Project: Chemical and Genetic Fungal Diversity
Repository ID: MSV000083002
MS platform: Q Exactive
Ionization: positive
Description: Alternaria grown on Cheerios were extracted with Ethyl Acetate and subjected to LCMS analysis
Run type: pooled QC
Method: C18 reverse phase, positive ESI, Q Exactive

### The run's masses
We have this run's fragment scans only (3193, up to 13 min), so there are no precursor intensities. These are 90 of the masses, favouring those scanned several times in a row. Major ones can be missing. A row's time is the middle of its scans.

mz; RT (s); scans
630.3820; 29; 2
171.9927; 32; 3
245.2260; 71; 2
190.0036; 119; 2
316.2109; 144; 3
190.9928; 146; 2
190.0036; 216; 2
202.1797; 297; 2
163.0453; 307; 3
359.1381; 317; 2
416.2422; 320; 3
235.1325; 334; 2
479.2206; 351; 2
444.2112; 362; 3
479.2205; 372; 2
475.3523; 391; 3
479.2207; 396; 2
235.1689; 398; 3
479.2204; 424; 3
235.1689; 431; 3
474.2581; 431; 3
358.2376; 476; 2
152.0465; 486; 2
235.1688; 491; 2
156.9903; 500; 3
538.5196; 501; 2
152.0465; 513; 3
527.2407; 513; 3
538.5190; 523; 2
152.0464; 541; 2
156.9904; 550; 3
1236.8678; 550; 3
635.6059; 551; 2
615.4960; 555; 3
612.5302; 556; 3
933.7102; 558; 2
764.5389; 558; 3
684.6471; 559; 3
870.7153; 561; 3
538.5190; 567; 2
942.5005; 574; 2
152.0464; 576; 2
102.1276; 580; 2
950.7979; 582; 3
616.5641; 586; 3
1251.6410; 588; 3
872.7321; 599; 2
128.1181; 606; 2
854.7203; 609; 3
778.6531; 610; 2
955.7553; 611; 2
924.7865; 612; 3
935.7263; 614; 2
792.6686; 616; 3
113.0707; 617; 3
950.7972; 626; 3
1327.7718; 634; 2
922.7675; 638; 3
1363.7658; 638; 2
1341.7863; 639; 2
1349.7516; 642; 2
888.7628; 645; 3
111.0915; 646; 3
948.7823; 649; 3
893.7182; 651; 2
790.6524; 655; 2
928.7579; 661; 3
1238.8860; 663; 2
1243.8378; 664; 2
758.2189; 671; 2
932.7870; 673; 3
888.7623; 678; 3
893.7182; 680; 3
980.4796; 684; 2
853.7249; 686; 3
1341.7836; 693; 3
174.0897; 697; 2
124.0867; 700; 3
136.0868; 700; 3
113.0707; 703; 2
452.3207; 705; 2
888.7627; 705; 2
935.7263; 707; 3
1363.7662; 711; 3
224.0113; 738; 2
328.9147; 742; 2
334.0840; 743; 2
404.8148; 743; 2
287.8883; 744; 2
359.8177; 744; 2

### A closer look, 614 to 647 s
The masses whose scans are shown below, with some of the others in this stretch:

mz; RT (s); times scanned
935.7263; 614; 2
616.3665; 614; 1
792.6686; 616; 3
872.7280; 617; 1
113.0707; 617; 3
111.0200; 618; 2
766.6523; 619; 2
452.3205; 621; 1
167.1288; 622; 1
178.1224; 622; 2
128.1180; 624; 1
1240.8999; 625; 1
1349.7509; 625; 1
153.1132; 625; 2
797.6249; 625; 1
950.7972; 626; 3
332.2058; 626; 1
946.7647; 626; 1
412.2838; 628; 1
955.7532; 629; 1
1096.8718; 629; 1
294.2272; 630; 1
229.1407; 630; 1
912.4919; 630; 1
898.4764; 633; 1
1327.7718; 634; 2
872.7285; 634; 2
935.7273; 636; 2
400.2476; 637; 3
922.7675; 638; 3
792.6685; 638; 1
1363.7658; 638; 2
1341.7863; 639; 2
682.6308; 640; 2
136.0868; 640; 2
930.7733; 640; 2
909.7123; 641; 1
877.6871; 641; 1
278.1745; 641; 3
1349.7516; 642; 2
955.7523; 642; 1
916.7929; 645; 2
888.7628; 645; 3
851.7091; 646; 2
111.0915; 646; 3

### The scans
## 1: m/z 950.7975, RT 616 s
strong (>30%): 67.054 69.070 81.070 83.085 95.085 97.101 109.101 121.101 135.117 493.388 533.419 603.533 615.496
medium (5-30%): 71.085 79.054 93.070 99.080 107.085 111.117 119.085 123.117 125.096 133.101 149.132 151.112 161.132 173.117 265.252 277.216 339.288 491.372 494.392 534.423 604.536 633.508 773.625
Ion formula probably C57H108NO9+.
Peak assignments:
67.054 C5H7+
69.070 C5H9+
71.085 C5H11+
79.054 C6H7+
81.070 C6H9+
83.085 C6H11+
93.070 C7H9+
95.085 C7H11+
97.101 C7H13+
99.080 C6H11O+
107.085 C8H11+
109.101 C8H13+
111.117 C8H15+
119.085 C9H11+
121.101 C9H13+
123.117 C9H15+
125.096 C8H13O+
133.101 C10H13+
135.117 C10H15+
149.132 C11H17+
151.112 C10H15O+
161.132 C12H17+
173.117 C9H17O3+
265.252 C18H33O+
277.216 C18H29O2+
339.288 C21H39O3+
491.372 C30H51O5+
493.388 C30H53O5+
533.419 C33H57O5+
603.533 C39H71O4+
633.508 C39H69O6+

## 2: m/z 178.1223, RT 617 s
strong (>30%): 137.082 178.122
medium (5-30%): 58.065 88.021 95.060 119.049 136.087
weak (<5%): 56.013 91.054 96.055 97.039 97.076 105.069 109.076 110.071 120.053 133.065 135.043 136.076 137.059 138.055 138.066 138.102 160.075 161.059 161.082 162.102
Ion C11H16NO+, likely [M]+ of C11H16NO; structure open.

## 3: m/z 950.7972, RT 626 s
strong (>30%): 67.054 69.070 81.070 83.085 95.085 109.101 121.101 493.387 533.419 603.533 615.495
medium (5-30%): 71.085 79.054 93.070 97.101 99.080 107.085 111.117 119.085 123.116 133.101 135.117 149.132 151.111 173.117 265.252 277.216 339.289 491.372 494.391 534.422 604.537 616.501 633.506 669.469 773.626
Ion formula probably C57H108NO9+.
Peak assignments:
67.054 C5H7+
69.070 C5H9+
71.085 C5H11+
79.054 C6H7+
81.070 C6H9+
83.085 C6H11+
93.070 C7H9+
95.085 C7H11+
97.101 C7H13+
99.080 C6H11O+
107.085 C8H11+
109.101 C8H13+
111.117 C8H15+
119.085 C9H11+
121.101 C9H13+
123.116 C9H15+
133.101 C10H13+
135.117 C10H15+
149.132 C11H17+
151.111 C10H15O+
173.117 C9H17O3+
265.252 C18H33O+
277.216 C18H29O2+
339.289 C21H39O3+
491.372 C30H51O5+
493.387 C30H53O5+
533.419 C33H57O5+
603.533 C39H71O4+
633.506 C39H69O6+

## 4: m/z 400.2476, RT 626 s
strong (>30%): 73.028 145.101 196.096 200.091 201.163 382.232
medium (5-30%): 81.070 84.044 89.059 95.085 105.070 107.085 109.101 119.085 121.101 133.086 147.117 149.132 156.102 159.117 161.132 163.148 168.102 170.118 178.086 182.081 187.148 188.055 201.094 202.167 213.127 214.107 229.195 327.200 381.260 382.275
Ion C24H34NO4+, likely [M+H]+ of C24H33NO4; structure open.
Peak assignments:
73.028 C3H5O2+
81.070 C6H9+
84.044 C4H6NO+
95.085 C7H11+
105.070 C8H9+
107.085 C8H11+
109.101 C8H13+
119.085 C9H11+
121.101 C9H13+
145.101 C11H13+
147.117 C11H15+
149.132 C11H17+
156.102 C8H14NO2+
159.117 C12H15+
161.132 C12H17+
163.148 C12H19+
168.102 C9H14NO2+
170.118 C9H16NO2+
178.086 C10H12NO2+
182.081 C9H12NO3+
187.148 C14H19+
196.096 C10H14NO3+
200.091 C9H14NO4+
201.163 C15H21+
213.127 C15H17O+
214.107 C10H16NO4+
229.195 C17H25+

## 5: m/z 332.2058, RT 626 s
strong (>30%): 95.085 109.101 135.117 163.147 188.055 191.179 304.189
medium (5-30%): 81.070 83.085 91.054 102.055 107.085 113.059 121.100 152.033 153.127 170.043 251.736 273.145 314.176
Ion formula probably C16H30NO6+. A better scan would help confirm this.
Peak assignments:
81.070 C6H9+
83.085 C6H11+
91.054 C7H7+
95.085 C7H11+
107.085 C8H11+
109.101 C8H13+
113.059 C6H9O2+
121.100 C9H13+
135.117 C10H15+
152.033 C7H6NO3+
153.127 C10H17O+
163.147 C12H19+
188.055 C7H10NO5+
191.179 C14H23+

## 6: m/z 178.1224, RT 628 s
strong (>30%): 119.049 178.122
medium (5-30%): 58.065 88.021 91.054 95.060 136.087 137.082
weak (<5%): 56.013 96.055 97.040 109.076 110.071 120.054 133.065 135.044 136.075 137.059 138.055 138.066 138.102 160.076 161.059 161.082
Ion C11H16NO+, likely [M]+ of C11H16NO; structure open.

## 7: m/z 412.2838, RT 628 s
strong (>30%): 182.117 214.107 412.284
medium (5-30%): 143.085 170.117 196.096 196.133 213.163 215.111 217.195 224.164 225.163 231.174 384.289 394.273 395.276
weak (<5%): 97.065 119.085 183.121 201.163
Composition C26H38NO3+; not identified further. Likely class: Prenol lipids.
Peak assignments:
97.065 C6H9O+
119.085 C9H11+
143.085 C11H11+
170.117 C9H16NO2+
182.117 C10H16NO2+
196.096 C10H14NO3+
196.133 C11H18NO2+
201.163 C15H21+
213.163 C16H21+
217.195 C16H25+
224.164 C13H22NO2+
225.163 C17H21+
231.174 C16H23O+
384.289 C25H38NO2+
394.273 C26H36NO2+
412.284 C26H38NO3+ (precursor)

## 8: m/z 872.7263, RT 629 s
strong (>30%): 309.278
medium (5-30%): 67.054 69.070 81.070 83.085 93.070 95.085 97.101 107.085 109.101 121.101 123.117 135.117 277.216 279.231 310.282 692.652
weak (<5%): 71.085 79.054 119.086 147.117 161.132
By mass alone: 135.117 C10H15+, 123.117 C9H15+, 121.101 C9H13+, 109.101 C8H13+, 107.085 C8H11+, 97.101 C7H13+, 95.085 C7H11+, 93.070 C7H9+, 83.085 C6H11+, 81.070 C6H9+, 69.070 C5H9+, 67.054 C5H7+.

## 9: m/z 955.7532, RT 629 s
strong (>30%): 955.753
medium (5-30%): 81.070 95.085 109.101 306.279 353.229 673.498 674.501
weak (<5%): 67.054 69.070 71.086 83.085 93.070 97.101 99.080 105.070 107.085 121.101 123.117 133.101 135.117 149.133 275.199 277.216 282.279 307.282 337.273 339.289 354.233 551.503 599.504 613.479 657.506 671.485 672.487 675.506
Ion formula probably C57H104NaO9+.
Peak assignments:
67.054 C5H7+
69.070 C5H9+
71.086 C5H11+
81.070 C6H9+
83.085 C6H11+
93.070 C7H9+
95.085 C7H11+
97.101 C7H13+
99.080 C6H11O+
105.070 C8H9+
107.085 C8H11+
109.101 C8H13+
121.101 C9H13+
123.117 C9H15+
133.101 C10H13+
135.117 C10H15+
149.133 C11H17+
275.199 C18H27O2+
277.216 C18H29O2+
337.273 C21H37O3+
339.289 C21H39O3+
353.229 C18H34NaO5+
551.503 C35H67O4+
599.504 C39H67O4+
613.479 C37H66NaO5+
671.485 C39H68NaO7+
673.498 C39H70NaO7+
955.753 C57H104NaO9+ (precursor)

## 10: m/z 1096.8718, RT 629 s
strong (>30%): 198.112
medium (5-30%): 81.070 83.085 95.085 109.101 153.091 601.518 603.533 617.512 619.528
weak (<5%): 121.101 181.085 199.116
By mass alone: 109.101 C8H13+, 95.085 C7H11+, 83.085 C6H11+, 81.070 C6H9+.

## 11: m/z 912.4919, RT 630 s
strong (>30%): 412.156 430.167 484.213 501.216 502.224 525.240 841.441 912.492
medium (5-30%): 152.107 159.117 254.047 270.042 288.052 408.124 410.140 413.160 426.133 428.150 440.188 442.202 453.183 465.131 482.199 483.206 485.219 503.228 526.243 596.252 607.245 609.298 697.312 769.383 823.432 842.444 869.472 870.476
By mass alone: 159.117 C12H15+, 152.107 C9H14NO+.

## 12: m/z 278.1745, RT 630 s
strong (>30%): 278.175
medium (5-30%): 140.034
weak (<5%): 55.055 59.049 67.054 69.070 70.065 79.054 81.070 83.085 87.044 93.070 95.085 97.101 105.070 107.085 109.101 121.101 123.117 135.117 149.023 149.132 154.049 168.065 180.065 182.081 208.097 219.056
Ion C16H24NO3+, likely [M+H]+ of C16H23NO3; structure open.
Peak assignments:
55.055 C4H7+
59.049 C3H7O+
67.054 C5H7+
69.070 C5H9+
70.065 C4H8N+
79.054 C6H7+
81.070 C6H9+
83.085 C6H11+
87.044 C4H7O2+
93.070 C7H9+
95.085 C7H11+
97.101 C7H13+
105.070 C8H9+
107.085 C8H11+
109.101 C8H13+
121.101 C9H13+
123.117 C9H15+
135.117 C10H15+
140.034 C6H6NO3+
149.023 C8H5O3+
149.132 C11H17+
154.049 C7H8NO3+
168.065 C8H10NO3+
180.065 C9H10NO3+
182.081 C9H12NO3+
208.097 C11H14NO3+
278.175 C16H24NO3+ (precursor)
Ranked candidates for C16H23NO3 [M+H]+:
33% Cordypyridone B, C=CC1(C)CC(C)CC(C)C1c1c(O)ccn(O)c1=O
16% CC1CC(C)C2c3c(ccn(O)c3=O)OC(C)C2(C)C1
12% C=CCC1CC(C)CC(C)C1c1c(O)ccn(O)c1=O
10% Hypocrellutin A, CC1CC(C)C2c3c(ccn(O)c3=O)OC(C)(C1)C2C
29% not listed

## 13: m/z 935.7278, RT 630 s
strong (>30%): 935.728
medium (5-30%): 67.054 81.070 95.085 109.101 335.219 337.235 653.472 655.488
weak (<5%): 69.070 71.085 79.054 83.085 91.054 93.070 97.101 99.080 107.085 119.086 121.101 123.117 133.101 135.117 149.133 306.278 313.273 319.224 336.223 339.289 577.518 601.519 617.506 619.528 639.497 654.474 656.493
Ion formula probably C57H100NaO8+.
Peak assignments:
67.054 C5H7+
69.070 C5H9+
71.085 C5H11+
79.054 C6H7+
81.070 C6H9+
83.085 C6H11+
91.054 C7H7+
93.070 C7H9+
95.085 C7H11+
97.101 C7H13+
99.080 C6H11O+
107.085 C8H11+
109.101 C8H13+
119.086 C9H11+
121.101 C9H13+
123.117 C9H15+
133.101 C10H13+
135.117 C10H15+
149.133 C11H17+
313.273 C19H37O3+
319.224 C18H32NaO3+
335.219 C18H32NaO4+
337.235 C18H34NaO4+
339.289 C21H39O3+
601.519 C39H69O4+
639.497 C41H67O5+
653.472 C39H66NaO6+
655.488 C39H68NaO6+
935.728 C57H100NaO8+ (precursor)

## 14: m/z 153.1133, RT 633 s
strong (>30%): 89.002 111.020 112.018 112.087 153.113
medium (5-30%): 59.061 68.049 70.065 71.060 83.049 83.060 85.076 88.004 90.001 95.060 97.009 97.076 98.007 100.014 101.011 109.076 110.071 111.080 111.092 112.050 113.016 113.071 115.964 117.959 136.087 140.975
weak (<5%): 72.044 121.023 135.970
Composition C7H13N4+; not identified further. A better scan would help confirm this.

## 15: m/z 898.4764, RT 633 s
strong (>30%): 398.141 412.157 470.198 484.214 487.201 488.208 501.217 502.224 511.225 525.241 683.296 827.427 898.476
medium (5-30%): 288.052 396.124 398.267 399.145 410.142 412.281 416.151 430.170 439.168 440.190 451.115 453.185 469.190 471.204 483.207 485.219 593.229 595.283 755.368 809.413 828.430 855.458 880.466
Mass differences fit H2O to 880.466.

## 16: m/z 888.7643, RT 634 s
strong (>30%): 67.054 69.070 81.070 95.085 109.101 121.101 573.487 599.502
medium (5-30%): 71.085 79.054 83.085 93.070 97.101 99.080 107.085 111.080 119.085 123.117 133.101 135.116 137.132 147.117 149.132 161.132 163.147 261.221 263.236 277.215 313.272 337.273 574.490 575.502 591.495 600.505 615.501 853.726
Ion formula probably C55H102NO7+.
Peak assignments:
67.054 C5H7+
69.070 C5H9+
71.085 C5H11+
79.054 C6H7+
81.070 C6H9+
83.085 C6H11+
93.070 C7H9+
95.085 C7H11+
97.101 C7H13+
99.080 C6H11O+
107.085 C8H11+
109.101 C8H13+
111.080 C7H11O+
119.085 C9H11+
121.101 C9H13+
123.117 C9H15+
133.101 C10H13+
135.116 C10H15+
137.132 C10H17+
147.117 C11H15+
149.132 C11H17+
161.132 C12H17+
163.147 C12H19+
261.221 C18H29O+
263.236 C18H31O+
277.215 C18H29O2+
313.272 C19H37O3+
337.273 C21H37O3+
573.487 C37H65O4+
575.502 C37H67O4+
591.495 C37H67O5+
599.502 C39H67O4+
853.726 C55H97O6+

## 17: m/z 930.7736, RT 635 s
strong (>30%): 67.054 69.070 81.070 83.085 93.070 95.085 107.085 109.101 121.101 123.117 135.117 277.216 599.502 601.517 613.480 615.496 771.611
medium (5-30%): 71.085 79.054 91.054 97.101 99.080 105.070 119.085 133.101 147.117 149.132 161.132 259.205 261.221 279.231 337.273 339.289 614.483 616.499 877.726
Ion C57H104NO8+, likely [M+NH4]+ of C57H100O8; structure open.
Peak assignments:
67.054 C5H7+
69.070 C5H9+
71.085 C5H11+
79.054 C6H7+
81.070 C6H9+
83.085 C6H11+
91.054 C7H7+
93.070 C7H9+
95.085 C7H11+
97.101 C7H13+
99.080 C6H11O+
105.070 C8H9+
107.085 C8H11+
109.101 C8H13+
119.085 C9H11+
121.101 C9H13+
123.117 C9H15+
133.101 C10H13+
135.117 C10H15+
147.117 C11H15+
149.132 C11H17+
161.132 C12H17+
259.205 C18H27O+
261.221 C18H29O+
277.216 C18H29O2+
279.231 C18H31O2+
337.273 C21H37O3+
339.289 C21H39O3+
599.502 C39H67O4+
601.517 C39H69O4+
613.480 C39H65O5+
615.496 C39H67O5+
771.611 C48H83O7+
877.726 C57H97O6+

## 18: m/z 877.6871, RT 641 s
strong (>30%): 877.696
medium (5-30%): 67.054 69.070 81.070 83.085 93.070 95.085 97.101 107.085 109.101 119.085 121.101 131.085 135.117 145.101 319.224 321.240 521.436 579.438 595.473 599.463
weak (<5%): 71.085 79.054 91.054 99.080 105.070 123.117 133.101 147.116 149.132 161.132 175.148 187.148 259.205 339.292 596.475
By mass alone: 161.132 C12H17+, 149.132 C11H17+, 147.116 C11H15+, 145.101 C11H13+, 135.117 C10H15+, 133.101 C10H13+, 131.085 C10H11+, 123.117 C9H15+, 121.101 C9H13+, 119.085 C9H11+, 109.101 C8H13+, 107.085 C8H11+, 105.070 C8H9+, 99.080 C6H11O+, 97.101 C7H13+, 95.085 C7H11+, 93.070 C7H9+, 91.054 C7H7+, 83.085 C6H11+, 81.070 C6H9+, 79.054 C6H7+, 71.085 C5H11+, 69.070 C5H9+, 67.054 C5H7+. Commonly read as 91.054 (benzyl or tropylium), though other structures fit.

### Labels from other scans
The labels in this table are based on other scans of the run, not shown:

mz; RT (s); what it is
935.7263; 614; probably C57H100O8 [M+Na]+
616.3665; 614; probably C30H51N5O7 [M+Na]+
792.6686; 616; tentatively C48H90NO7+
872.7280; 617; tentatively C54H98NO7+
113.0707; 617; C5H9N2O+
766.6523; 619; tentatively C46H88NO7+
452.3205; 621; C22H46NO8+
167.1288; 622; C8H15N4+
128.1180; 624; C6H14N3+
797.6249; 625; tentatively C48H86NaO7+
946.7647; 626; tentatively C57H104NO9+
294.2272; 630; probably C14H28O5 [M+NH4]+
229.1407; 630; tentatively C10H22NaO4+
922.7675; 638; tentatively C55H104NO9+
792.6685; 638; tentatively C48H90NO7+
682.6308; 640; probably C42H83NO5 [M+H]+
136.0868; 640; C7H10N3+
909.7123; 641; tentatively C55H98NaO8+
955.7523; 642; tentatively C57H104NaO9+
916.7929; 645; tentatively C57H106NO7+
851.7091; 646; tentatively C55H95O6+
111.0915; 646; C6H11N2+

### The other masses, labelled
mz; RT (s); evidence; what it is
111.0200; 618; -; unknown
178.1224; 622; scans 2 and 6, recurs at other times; probably C11H16NO [M]+ (perhaps background, or a peak's tail)
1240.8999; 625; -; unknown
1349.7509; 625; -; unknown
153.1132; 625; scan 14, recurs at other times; probably C7H13N4+ (perhaps background, or a peak's tail)
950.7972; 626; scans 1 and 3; tentatively C57H108NO9+
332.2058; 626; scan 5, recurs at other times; tentatively C16H30NO6+ (perhaps background, or a peak's tail)
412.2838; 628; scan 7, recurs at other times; C26H38NO3+ (perhaps background, or a peak's tail)
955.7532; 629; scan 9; tentatively C57H104NaO9+
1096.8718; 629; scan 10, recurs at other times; unknown (perhaps background, or a peak's tail)
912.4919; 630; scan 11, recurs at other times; unknown (perhaps background, or a peak's tail)
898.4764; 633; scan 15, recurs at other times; unknown (perhaps background, or a peak's tail)
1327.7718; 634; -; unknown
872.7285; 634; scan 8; unknown
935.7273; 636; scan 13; tentatively C57H100NaO8+
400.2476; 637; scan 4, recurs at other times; probably C24H33NO4 [M+H]+ (perhaps background, or a peak's tail)
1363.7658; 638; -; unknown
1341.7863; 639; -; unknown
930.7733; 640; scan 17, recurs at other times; probably C57H100O8 [M+NH4]+ (perhaps background, or a peak's tail)
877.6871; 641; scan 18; unknown
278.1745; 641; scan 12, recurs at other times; probably C16H23NO3 [M+H]+ (perhaps background, or a peak's tail)
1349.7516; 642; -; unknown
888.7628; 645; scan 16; tentatively C55H102NO7+